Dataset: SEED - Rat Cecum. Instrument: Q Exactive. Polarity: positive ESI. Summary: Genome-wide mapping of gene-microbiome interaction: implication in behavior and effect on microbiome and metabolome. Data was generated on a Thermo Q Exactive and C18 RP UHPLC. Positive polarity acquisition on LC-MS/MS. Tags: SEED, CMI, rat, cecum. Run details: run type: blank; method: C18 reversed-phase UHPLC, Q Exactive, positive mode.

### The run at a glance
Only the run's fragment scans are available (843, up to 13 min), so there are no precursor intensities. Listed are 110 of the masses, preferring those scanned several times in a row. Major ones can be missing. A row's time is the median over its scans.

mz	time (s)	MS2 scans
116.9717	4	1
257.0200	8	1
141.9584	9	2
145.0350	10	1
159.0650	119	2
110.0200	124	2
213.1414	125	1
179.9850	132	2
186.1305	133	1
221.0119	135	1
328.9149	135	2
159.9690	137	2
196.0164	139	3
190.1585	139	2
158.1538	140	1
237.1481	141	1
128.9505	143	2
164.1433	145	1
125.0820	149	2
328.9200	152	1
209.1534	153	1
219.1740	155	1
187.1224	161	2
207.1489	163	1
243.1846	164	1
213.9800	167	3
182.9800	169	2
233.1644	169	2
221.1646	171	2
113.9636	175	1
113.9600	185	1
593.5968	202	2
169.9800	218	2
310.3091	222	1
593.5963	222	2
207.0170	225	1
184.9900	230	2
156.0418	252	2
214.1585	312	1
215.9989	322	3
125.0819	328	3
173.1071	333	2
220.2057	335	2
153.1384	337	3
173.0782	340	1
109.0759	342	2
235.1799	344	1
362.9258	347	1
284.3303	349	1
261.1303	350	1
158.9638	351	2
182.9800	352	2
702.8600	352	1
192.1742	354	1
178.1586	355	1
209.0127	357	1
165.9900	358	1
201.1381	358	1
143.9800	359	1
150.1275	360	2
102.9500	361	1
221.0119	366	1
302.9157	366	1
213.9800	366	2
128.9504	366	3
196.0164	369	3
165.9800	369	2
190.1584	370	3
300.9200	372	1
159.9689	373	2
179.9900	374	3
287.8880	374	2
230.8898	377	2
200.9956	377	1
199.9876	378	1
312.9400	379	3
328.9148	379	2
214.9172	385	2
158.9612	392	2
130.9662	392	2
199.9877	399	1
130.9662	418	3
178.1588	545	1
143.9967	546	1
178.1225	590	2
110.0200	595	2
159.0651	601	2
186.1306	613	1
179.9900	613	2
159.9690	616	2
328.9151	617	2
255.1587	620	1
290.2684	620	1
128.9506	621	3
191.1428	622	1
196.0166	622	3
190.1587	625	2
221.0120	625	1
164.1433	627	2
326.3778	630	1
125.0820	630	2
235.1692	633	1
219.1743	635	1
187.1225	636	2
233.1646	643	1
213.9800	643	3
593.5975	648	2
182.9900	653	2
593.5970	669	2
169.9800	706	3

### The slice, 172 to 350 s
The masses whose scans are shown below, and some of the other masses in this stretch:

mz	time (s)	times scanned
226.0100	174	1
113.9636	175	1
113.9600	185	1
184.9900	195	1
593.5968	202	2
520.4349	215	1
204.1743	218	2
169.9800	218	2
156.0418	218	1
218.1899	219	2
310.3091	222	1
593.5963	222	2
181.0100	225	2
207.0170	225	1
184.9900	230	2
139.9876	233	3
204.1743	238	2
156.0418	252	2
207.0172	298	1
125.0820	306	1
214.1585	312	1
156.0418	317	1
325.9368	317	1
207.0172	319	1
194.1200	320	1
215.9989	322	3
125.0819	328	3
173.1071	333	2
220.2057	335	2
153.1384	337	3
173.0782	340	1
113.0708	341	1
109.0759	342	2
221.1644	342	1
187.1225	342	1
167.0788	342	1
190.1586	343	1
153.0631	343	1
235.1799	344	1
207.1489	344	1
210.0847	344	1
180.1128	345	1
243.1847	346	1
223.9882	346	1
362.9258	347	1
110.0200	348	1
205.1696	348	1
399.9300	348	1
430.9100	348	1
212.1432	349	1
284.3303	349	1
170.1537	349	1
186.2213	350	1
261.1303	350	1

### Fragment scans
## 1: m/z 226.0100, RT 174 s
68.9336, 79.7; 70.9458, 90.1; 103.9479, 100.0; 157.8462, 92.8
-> Likely inorganic or metal-containing ion. Estimated probability 0.65.

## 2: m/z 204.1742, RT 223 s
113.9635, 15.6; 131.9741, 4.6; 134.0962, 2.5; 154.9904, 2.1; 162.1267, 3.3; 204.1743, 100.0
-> Tentative composition C14H22N+. This scan alone may not settle the call.

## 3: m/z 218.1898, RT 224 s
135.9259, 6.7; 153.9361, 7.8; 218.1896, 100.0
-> Tentative composition C15H24N+.

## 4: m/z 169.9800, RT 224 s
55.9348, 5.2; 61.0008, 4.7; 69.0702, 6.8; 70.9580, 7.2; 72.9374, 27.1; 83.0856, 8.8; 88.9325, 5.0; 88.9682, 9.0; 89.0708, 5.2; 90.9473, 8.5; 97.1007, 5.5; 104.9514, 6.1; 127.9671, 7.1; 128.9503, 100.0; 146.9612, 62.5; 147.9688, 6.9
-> Likely inorganic or metal-containing ion. Estimated probability 0.80.

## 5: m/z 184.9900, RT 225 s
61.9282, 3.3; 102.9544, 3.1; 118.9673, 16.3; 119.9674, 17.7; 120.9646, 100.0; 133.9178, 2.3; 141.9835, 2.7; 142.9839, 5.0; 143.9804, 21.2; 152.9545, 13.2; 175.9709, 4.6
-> Likely inorganic or metal-containing ion. Estimated probability 0.80.

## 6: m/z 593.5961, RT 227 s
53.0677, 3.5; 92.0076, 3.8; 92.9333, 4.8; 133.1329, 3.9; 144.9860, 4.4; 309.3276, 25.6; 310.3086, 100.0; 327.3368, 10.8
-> Tentative composition C38H77N2O2+. This spectrum alone may not be enough to confirm it.

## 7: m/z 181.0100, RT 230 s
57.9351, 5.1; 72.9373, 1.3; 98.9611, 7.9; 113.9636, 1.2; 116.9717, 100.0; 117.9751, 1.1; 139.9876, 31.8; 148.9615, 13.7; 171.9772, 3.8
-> Likely inorganic or metal-containing ion. Estimated probability 0.80.

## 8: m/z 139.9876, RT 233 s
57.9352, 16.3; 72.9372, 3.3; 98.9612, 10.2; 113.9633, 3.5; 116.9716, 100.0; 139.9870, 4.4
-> Likely inorganic or metal-containing ion. Estimated probability 0.80.

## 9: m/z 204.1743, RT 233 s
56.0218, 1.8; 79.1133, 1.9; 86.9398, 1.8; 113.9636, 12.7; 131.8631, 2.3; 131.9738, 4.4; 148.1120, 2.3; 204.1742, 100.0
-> Ion formula C14H22N+; adduct and structure open. This scan alone may not settle the call.

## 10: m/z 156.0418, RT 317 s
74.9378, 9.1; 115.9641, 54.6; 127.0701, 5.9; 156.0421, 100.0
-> Likely inorganic or metal-containing ion. This scan alone may not settle the call. Estimated probability 0.78.

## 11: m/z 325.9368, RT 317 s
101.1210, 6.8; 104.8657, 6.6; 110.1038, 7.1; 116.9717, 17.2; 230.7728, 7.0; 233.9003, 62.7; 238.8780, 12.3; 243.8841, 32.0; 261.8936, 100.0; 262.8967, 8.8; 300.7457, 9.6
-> Likely inorganic or metal-containing ion. Estimated probability 0.80.

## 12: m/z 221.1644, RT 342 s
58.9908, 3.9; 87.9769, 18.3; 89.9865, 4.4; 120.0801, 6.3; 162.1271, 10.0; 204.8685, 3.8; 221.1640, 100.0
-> Likely inorganic or metal-containing ion. This scan alone may not settle the call. Estimated probability 0.78.

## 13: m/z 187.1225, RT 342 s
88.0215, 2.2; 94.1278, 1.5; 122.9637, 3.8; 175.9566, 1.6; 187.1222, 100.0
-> Tentative composition C12H15N2+. This ion alone may not settle the call.

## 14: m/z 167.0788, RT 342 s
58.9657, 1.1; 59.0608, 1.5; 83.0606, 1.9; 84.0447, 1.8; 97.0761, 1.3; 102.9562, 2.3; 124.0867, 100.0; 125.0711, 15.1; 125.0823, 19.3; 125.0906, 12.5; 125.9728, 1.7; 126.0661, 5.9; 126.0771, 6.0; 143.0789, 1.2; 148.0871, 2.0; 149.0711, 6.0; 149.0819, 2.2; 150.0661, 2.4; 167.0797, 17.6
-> Not annotated.

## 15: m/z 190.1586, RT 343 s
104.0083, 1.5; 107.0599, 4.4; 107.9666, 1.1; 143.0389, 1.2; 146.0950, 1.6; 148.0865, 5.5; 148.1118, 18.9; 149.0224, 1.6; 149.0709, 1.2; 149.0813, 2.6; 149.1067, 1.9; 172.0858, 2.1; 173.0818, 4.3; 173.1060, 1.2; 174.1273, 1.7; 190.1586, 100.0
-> Ion formula C13H20N+; adduct and structure open. This scan alone may not settle the call.

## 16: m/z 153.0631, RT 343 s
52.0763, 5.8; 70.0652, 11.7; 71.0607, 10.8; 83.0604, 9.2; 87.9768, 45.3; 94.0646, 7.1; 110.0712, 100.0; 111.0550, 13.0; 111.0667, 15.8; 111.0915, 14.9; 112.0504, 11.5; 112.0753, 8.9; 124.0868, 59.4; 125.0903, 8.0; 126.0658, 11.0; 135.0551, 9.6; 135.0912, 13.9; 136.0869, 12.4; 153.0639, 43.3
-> Unassigned.

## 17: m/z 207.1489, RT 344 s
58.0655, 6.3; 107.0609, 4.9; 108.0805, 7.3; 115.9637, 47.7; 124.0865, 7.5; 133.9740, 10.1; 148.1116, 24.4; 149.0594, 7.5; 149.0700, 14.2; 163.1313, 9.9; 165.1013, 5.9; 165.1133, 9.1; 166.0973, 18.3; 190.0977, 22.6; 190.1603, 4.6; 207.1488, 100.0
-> Neutral losses: C3H6 to 165.1013.

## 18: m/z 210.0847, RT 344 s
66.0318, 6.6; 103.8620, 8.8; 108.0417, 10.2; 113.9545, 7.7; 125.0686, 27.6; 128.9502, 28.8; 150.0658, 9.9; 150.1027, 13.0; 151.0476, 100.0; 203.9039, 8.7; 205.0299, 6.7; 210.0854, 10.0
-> Tentative composition C7H13N3NaO3+. Estimated probability 0.63.
Annotated peaks: 210.0854 = C7H13N3NaO3+ (precursor); 151.0476 = C5H8N2NaO2+; 150.0658 = C7H8N3O+; 125.0686 = C4H10N2NaO+; 108.0417 = C4H7NNaO+; 66.0318 = C2H5NNa+

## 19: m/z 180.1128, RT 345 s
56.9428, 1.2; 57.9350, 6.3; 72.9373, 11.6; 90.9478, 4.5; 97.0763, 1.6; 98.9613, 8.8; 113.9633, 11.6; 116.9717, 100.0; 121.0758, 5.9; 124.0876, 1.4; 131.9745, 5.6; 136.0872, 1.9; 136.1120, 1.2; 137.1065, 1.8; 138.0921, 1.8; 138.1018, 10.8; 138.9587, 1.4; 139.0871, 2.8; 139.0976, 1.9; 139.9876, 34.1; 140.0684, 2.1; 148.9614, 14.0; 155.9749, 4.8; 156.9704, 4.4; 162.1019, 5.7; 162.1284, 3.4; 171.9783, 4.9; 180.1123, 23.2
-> Tentative composition C9H14N3O+. This scan alone may not settle the call. Much of the strong signal is not assigned to this ion.

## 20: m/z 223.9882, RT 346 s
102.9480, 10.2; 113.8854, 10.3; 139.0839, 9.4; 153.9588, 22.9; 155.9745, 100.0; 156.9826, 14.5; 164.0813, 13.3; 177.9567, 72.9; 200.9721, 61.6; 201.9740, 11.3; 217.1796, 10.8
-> Likely inorganic or metal-containing ion. Estimated probability 0.80.

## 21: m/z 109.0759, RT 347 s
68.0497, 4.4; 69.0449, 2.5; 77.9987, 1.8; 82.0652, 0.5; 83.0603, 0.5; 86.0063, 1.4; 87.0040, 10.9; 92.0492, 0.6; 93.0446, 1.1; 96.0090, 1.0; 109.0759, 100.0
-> Ion formula C6H9N2+; adduct and structure open.

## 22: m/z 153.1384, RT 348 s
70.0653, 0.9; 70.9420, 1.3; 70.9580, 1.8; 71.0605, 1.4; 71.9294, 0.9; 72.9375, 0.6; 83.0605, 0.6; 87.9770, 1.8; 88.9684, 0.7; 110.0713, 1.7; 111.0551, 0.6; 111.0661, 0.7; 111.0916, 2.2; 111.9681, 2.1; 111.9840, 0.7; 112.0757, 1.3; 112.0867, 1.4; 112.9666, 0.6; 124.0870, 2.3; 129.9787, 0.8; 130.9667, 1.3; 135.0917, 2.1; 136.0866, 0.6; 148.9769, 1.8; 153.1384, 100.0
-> Ion formula C9H17N2+; adduct and structure open. This scan alone may not settle the call.

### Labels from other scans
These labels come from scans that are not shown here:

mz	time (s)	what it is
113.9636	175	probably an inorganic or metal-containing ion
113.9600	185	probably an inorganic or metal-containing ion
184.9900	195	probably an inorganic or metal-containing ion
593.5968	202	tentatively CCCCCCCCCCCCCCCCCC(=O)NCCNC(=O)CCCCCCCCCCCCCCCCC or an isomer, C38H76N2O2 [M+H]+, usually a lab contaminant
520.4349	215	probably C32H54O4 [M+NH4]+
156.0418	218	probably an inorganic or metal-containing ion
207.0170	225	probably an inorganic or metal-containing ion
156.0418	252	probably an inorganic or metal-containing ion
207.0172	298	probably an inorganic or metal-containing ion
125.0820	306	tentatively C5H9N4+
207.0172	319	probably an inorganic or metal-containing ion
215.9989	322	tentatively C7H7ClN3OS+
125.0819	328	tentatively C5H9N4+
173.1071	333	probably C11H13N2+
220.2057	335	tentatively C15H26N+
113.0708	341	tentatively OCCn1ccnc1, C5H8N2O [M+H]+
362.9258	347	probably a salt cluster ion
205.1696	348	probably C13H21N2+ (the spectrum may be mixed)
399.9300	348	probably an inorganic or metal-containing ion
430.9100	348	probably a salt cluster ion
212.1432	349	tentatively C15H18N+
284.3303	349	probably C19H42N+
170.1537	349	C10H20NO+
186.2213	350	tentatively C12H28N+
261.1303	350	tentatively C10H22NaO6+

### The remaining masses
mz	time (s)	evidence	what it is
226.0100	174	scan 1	probably an inorganic or metal-containing ion
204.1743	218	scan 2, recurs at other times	tentatively C14H22N+ (perhaps background, or a peak's tail)
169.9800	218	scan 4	probably an inorganic or metal-containing ion
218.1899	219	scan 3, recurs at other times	tentatively C15H24N+ (perhaps background, or a peak's tail)
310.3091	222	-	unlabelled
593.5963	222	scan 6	tentatively C38H77N2O2+
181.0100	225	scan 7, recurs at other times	probably an inorganic or metal-containing ion (perhaps background, or a peak's tail)
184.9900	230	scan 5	probably an inorganic or metal-containing ion
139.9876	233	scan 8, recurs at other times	probably an inorganic or metal-containing ion (perhaps background, or a peak's tail)
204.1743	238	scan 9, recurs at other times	probably C14H22N+ (perhaps background, or a peak's tail)
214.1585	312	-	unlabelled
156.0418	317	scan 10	probably an inorganic or metal-containing ion
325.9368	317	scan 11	probably an inorganic or metal-containing ion
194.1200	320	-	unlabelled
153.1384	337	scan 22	probably C9H17N2+
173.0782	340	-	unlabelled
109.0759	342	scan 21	probably C6H9N2+
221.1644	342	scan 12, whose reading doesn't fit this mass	unlabelled
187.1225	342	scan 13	tentatively C12H15N2+
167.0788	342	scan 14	unlabelled
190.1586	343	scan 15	probably C13H20N+
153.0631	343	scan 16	unlabelled
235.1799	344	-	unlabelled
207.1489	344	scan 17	unlabelled
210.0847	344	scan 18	tentatively C7H13N3NaO3+
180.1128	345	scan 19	tentatively C9H14N3O+ (the spectrum may be mixed)
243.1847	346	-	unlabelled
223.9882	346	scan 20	probably an inorganic or metal-containing ion
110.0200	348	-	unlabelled